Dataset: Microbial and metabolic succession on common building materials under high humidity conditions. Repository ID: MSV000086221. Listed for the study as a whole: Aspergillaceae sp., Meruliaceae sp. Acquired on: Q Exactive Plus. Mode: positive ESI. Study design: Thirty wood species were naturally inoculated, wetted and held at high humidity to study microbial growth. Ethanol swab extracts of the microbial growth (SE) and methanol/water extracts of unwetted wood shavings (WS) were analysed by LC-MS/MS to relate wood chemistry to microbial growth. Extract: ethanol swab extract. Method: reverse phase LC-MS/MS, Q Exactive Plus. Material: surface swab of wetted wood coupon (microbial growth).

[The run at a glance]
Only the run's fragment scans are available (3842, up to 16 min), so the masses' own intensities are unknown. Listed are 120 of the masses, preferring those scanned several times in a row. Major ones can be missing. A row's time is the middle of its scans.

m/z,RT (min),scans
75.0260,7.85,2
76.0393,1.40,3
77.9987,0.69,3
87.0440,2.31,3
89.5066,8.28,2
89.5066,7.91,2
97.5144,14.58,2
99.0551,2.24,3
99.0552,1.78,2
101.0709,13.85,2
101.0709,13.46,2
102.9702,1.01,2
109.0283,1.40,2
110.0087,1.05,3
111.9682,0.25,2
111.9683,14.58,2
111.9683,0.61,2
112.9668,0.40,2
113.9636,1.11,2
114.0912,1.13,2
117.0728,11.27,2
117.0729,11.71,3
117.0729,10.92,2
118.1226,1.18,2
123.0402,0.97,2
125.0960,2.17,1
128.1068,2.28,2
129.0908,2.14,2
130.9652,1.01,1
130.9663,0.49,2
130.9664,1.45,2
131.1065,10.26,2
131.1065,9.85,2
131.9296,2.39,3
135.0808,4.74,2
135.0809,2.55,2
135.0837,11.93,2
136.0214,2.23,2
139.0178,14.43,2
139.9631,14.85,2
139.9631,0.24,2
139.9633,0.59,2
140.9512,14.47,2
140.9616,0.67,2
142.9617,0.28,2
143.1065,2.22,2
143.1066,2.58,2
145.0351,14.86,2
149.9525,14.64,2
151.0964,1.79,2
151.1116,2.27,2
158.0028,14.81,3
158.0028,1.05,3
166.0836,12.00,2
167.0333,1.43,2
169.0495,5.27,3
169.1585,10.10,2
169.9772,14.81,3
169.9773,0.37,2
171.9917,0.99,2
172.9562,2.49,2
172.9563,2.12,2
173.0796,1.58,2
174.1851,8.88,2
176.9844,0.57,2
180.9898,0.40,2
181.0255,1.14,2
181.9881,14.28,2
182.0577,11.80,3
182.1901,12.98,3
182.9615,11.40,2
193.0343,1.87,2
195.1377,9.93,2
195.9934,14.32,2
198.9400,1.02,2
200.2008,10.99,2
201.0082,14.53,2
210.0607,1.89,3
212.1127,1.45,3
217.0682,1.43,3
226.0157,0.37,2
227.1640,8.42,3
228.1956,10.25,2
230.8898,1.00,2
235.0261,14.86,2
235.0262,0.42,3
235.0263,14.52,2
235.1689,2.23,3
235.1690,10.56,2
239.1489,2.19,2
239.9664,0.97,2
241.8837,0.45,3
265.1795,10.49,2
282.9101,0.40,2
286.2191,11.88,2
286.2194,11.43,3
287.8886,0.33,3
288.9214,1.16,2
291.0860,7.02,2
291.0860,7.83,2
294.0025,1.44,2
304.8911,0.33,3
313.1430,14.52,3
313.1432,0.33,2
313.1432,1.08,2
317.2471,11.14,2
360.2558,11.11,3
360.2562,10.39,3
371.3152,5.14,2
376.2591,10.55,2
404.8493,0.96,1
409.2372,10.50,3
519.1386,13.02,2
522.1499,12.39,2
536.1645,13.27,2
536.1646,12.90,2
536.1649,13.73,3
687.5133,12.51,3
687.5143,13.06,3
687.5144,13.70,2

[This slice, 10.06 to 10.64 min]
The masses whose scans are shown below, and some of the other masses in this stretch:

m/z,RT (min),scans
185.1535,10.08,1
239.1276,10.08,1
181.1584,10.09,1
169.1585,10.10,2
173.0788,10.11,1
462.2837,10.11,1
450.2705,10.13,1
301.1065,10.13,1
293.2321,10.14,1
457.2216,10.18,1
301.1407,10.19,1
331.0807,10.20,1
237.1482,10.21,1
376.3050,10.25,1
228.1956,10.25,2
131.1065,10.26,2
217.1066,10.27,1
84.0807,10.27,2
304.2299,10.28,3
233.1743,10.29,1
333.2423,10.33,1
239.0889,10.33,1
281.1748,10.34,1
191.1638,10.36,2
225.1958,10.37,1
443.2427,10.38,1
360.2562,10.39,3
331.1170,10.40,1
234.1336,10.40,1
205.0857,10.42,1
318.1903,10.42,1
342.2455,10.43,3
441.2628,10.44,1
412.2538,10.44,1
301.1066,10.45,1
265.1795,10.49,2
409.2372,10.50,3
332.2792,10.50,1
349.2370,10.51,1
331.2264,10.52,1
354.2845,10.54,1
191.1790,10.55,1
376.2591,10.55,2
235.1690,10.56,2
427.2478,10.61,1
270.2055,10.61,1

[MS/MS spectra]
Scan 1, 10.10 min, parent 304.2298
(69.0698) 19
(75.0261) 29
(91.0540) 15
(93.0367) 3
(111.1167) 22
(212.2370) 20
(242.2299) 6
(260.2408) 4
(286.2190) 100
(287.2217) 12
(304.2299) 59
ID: Losses from the precursor: H2O to 286.2190. Candidate ion formulas, none certain: C16H34NO2S+, score 0.50. If right, neutral C16H33NO2S, [M+H]+. Under C16H34NO2S+: assigned product ions: 286.2190 C16H32NOS+, 260.2408 C15H34NS+, 212.2370 C14H30N+, 111.1167 C8H15+, 91.0540 C7H7+, 75.0261 C3H7S+, 69.0698 C5H9+. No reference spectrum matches.

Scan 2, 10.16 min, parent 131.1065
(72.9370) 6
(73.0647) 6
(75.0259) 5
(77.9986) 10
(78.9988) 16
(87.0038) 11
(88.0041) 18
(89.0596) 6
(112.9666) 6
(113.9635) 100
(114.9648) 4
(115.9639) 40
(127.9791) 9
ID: Composition C7H15O2+; not identified further. This ion alone may not settle the call. Some main peaks are unassigned, so the spectrum may be mixed.

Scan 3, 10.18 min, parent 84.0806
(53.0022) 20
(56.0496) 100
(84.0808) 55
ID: Composition C5H10N+; not identified further. Estimated probability 1.00.
Peaks: 56.0496: C3H6N+; 84.0808: precursor
Candidates for C5H11NO [M+H-H2O]+, with the chance of each: N-Butylformamide, CCCCNC=O, p=28%; Isovaleramide, CC(C)CC(N)=O, p=10%; N-Isobutylformamide, CC(C)CNC=O, p=6%; N-propylacetamide, CCCNC(C)=O, p=5%; Pentanamide, CCCCC(N)=O, p=5%; none of these, p=46%

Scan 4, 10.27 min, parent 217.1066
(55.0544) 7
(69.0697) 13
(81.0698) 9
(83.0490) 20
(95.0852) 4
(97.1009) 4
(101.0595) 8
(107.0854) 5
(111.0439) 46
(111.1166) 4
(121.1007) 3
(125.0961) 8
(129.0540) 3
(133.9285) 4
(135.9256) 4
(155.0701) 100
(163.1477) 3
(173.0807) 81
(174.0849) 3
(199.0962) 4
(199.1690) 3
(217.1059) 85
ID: Composition C10H17O5+; not identified further. Estimated probability 0.93.
Peaks: 55.0544: C4H7+; 69.0697: C5H9+; 81.0698: C6H9+; 83.0490: C5H7O+; 95.0852: C7H11+; 101.0595: C5H9O2+; 107.0854: C8H11+; 111.0439: C6H7O2+; 125.0961: C8H13O+; 155.0701: C8H11O3+; 173.0807: C8H13O4+; 217.1059: precursor

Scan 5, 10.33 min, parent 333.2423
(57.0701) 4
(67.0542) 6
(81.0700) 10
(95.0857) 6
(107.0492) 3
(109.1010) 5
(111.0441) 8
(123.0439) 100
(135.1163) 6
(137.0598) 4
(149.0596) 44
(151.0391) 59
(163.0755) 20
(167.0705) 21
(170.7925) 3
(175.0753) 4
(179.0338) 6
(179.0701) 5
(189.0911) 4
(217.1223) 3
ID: Composition C21H33O3+; not identified further. Estimated probability 1.00.
Peaks: 67.0542: C5H7+; 81.0700: C6H9+; 95.0857: C7H11+; 109.1010: C8H13+; 111.0441: C6H7O2+; 123.0439: C7H7O2+; 135.1163: C10H15+; 137.0598: C8H9O2+; 149.0596: C9H9O2+; 151.0391: C8H7O3+; 163.0755: C10H11O2+; 167.0705: C9H11O3+; 179.0701: C10H11O3+

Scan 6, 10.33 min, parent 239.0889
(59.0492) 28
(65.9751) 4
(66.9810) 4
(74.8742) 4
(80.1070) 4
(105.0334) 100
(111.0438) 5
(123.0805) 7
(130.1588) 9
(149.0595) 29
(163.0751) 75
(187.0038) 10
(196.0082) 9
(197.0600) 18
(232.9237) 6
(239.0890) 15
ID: Composition C10H16NaO5+; not identified further. This ion alone may not settle the call. Estimated probability 0.97.
Peaks: 59.0492: C3H7O+; 105.0334: C7H5O+; 111.0438: C6H7O2+; 123.0805: C8H11O+; 149.0595: C9H9O2+; 163.0751: C10H11O2+; 239.0890: precursor

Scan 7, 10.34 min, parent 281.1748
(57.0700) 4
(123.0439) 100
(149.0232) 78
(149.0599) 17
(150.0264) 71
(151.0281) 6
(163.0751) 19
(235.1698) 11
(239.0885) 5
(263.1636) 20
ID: Ion C16H25O4+, likely [M+H]+ of C16H24O4; structure open. Estimated probability 0.97.
Peaks: 57.0700: C4H9+; 123.0439: C7H7O2+; 149.0232: C8H5O3+; 149.0599: C9H9O2+; 163.0751: C10H11O2+; 235.1698: C15H23O2+; 263.1636: C16H23O3+
Candidates for C16H24O4 [M+H]+, with the chance of each: O=C(O)CCCCCCCCCc1ccc(O)c(O)c1 (in silico), p=12%; none of these, p=88%

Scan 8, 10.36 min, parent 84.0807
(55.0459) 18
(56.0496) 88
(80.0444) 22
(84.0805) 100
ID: Ion C5H10N+, likely [M+H]+ of C5H9N; structure open. Estimated probability 0.95.
Peaks: 56.0496: C3H6N+; 84.0805: precursor
Candidates for C5H9N [M+H]+, with the chance of each: Pentanenitrile, CCCCC#N, p=34%; 2-Methylbutyronitrile, CCC(C)C#N, p=10%; none of these, p=56%

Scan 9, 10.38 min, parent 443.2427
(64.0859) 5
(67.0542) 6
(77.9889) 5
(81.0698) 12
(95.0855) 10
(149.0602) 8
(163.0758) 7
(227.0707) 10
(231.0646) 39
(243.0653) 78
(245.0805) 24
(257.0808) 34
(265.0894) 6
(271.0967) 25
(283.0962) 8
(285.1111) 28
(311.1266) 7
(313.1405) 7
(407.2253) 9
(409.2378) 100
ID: Ion C26H35O6+, likely [M+H]+ of C26H34O6; structure open. Estimated probability 0.79.
Peaks: 67.0542: C5H7+; 81.0698: C6H9+; 95.0855: C7H11+; 149.0602: C9H9O2+; 163.0758: C10H11O2+; 227.0707: C14H11O3+; 231.0646: C13H11O4+; 243.0653: C14H11O4+; 245.0805: C14H13O4+; 257.0808: C15H13O4+; 271.0967: C16H15O4+; 283.0962: C17H15O4+; 285.1111: C17H17O4+; 311.1266: C19H19O4+

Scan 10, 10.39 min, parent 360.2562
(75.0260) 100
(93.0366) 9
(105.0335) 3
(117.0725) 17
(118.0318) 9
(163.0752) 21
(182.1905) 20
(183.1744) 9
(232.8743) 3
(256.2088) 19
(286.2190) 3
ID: Tentative composition C19H38NO3S+. This ion alone may not settle the call. Estimated probability 0.70.
Peaks: 75.0260: C3H7S+; 93.0366: C3H9OS+; 117.0725: C6H13S+; 118.0318: C4H8NOS+; 163.0752: C10H11O2+; 182.1905: C12H24N+; 183.1744: C12H23O+; 256.2088: C15H30NS+

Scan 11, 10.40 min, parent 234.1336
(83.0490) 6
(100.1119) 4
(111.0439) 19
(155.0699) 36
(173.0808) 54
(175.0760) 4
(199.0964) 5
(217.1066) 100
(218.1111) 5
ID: Composition C10H20NO5+; not identified further. Estimated probability 1.00.
Peaks: 83.0490: C5H7O+; 111.0439: C6H7O2+; 155.0699: C8H11O3+; 173.0808: C8H13O4+; 199.0964: C10H15O4+; 217.1066: C10H17O5+

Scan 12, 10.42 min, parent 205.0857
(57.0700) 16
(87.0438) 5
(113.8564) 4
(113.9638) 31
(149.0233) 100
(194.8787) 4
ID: Likely Monobutyl phthalate, CCCCOC(=O)c1ccccc1C(=O)O (C12H14O4, [M+H-H2O]+). Estimated probability 0.73.
Peaks: 57.0700: C4H9+ from *CCCC; 87.0438: C4H7O2+; 149.0233: C8H5O3+ from *C(=O)c1ccccc1C(=O)O
Candidates for C12H14O4 [M+H-H2O]+, with the chance of each: Monobutyl phthalate, CCCCOC(=O)c1ccccc1C(=O)O, p=73%; none of these, p=27%

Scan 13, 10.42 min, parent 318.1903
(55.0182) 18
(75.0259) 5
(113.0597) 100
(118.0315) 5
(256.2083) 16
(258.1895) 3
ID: Tentative composition C15H28NO6+. Estimated probability 0.54.
Peaks: 55.0182: C3H3O+; 113.0597: C6H9O2+
Candidates for C15H24O6 [M+NH4]+, with the chance of each: 2-[2-(2-prop-2-enoyloxypropoxy)propoxy]propyl prop-2-enoate, C=CC(=O)OCC(C)OCC(C)OCC(C)OC(=O)C=C, p=24%; C=CC(=O)OCC(C)OCC(C)OC(C)COC(=O)C=C, p=19%; C=CC(=O)OC(C)COCC(C)OCC(C)OC(=O)C=C, p=3%; none of these, p=54%

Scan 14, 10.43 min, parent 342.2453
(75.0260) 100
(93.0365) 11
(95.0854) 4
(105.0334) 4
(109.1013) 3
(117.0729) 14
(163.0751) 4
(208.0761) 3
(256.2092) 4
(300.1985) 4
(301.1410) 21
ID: Tentative composition C19H36NO2S+. A better scan would help confirm this. Estimated probability 0.82.
Peaks: 75.0260: C3H7S+; 93.0365: C3H9OS+; 95.0854: C7H11+; 105.0334: C7H5O+; 117.0729: C6H13S+; 256.2092: C15H30NS+

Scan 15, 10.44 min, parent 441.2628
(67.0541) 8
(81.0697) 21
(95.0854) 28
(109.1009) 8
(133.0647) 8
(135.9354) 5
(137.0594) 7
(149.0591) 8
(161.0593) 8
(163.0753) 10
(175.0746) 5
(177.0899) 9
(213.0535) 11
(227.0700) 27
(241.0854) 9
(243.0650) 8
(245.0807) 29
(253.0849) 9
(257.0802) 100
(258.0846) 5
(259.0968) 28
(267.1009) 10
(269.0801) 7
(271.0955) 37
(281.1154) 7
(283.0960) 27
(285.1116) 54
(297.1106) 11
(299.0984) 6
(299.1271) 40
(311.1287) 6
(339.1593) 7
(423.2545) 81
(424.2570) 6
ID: Composition C27H37O5+; not identified further. Estimated probability 0.99.
Peaks: 67.0541: C5H7+; 81.0697: C6H9+; 95.0854: C7H11+; 109.1009: C8H13+; 133.0647: C9H9O+; 137.0594: C8H9O2+; 149.0591: C9H9O2+; 161.0593: C10H9O2+; 163.0753: C10H11O2+; 175.0746: C11H11O2+; 177.0899: C11H13O2+; 213.0535: C13H9O3+; 227.0700: C14H11O3+; 241.0854: C15H13O3+; 243.0650: C14H11O4+; 245.0807: C14H13O4+; 253.0849: C16H13O3+; 257.0802: C15H13O4+; 259.0968: C15H15O4+; 267.1009: C17H15O3+; 269.0801: C16H13O4+; 271.0955: C16H15O4+; 283.0960: C17H15O4+; 285.1116: C17H17O4+; 297.1106: C18H17O4+; 299.1271: C18H19O4+; 311.1287: C19H19O4+; 339.1593: C21H23O4+; 423.2545: C27H35O4+

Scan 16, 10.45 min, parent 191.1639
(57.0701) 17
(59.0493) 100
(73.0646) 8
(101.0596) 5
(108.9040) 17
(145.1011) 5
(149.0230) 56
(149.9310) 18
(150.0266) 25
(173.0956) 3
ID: Ion C10H23O3+, likely [M+H]+ of C10H22O3; structure open. Estimated probability 0.95. Class: Organooxygen compounds.
Peaks: 57.0701: C4H9+; 59.0493: C3H7O+; 73.0646: C4H9O+; 101.0596: C5H9O2+
Candidates for C10H22O3 [M+H]+, with the chance of each: 1-(1-butoxypropan-2-yloxy)propan-2-ol, CCCCOCC(C)OCC(C)O, p=17%; 3-(3-butoxypropoxy)propan-1-ol, CCCCOCCCOCCCO (in silico), p=3%; none of these, p=80%

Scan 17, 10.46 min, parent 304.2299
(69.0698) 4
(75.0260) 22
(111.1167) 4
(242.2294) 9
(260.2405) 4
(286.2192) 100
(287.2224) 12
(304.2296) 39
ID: Losses from the precursor: H2O to 286.2192. Candidate ion formulas, none certain: C16H34NO2S+, score 0.80. If right, neutral C16H33NO2S, [M+H]+. Under C16H34NO2S+: assigned product ions: 286.2192 C16H32NOS+, 260.2405 C15H34NS+, 75.0260 C3H7S+, 69.0698 C5H9+. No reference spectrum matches.

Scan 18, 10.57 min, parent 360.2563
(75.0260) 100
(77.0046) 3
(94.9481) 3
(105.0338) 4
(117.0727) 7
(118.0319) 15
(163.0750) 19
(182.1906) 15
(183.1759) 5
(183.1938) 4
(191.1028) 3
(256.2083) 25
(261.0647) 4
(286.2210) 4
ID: Tentative composition C19H38NO3S+. This ion alone may not settle the call. Estimated probability 0.57.
Peaks: 75.0260: C3H7S+; 105.0338: C7H5O+; 117.0727: C6H13S+; 118.0319: C4H8NOS+; 163.0750: C10H11O2+; 182.1906: C12H24N+; 256.2083: C15H30NS+

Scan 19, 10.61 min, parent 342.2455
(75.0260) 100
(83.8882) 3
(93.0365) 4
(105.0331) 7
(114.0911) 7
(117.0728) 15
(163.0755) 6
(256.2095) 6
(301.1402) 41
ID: Tentative composition C19H36NO2S+. A better scan would help confirm this. Estimated probability 0.80.
Peaks: 75.0260: C3H7S+; 93.0365: C3H9OS+; 105.0331: C7H5O+; 114.0911: C6H12NO+; 117.0728: C6H13S+; 163.0755: C10H11O2+; 256.2095: C15H30NS+

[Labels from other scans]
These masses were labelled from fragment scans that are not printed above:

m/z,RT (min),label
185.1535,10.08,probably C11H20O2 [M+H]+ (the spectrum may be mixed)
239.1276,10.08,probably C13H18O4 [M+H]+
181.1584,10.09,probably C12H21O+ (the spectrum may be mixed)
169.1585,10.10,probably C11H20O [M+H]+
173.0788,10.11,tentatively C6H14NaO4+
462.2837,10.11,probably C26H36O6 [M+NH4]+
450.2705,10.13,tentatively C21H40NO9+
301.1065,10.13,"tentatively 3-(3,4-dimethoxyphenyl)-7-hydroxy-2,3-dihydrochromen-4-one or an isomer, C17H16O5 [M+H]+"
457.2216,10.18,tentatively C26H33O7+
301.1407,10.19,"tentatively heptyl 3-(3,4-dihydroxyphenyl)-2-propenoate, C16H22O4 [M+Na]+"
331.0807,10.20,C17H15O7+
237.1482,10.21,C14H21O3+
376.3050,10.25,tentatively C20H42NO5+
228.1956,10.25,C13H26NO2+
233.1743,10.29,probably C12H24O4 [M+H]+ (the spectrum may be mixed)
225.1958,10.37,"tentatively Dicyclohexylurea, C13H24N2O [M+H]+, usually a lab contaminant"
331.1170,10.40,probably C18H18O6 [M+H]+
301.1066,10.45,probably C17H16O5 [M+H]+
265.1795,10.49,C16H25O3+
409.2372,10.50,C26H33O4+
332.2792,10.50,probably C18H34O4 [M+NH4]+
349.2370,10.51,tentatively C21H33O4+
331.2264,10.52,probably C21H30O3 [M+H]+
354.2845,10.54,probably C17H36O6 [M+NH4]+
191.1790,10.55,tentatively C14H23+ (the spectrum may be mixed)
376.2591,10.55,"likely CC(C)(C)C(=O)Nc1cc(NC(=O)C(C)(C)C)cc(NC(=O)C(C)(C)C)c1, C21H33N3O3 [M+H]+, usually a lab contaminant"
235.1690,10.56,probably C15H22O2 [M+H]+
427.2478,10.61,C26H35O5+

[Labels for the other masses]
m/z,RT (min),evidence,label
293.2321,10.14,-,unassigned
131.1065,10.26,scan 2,probably C7H15O2+ (the spectrum may be mixed)
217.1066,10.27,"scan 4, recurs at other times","C10H17O5+ (perhaps background, or a peak's tail)"
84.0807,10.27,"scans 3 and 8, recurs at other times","probably C5H9N [M+H]+ (perhaps background, or a peak's tail)"
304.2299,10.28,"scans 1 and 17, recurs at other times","unassigned (perhaps background, or a peak's tail)"
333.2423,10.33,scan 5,C21H33O3+
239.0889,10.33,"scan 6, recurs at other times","probably C10H16NaO5+ (perhaps background, or a peak's tail)"
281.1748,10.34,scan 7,probably C16H24O4 [M+H]+
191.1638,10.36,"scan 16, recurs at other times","probably C10H22O3 [M+H]+ (perhaps background, or a peak's tail)"
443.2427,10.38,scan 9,probably C26H34O6 [M+H]+
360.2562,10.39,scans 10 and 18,tentatively C19H38NO3S+
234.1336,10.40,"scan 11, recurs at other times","C10H20NO5+ (perhaps background, or a peak's tail)"
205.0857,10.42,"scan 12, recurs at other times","likely Monobutyl phthalate, C12H14O4 [M+H-H2O]+, usually a lab contaminant (perhaps background, or a peak's tail)"
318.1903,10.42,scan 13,tentatively C15H28NO6+
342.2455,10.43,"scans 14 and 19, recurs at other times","tentatively C19H36NO2S+ (perhaps background, or a peak's tail)"
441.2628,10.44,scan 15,C27H37O5+
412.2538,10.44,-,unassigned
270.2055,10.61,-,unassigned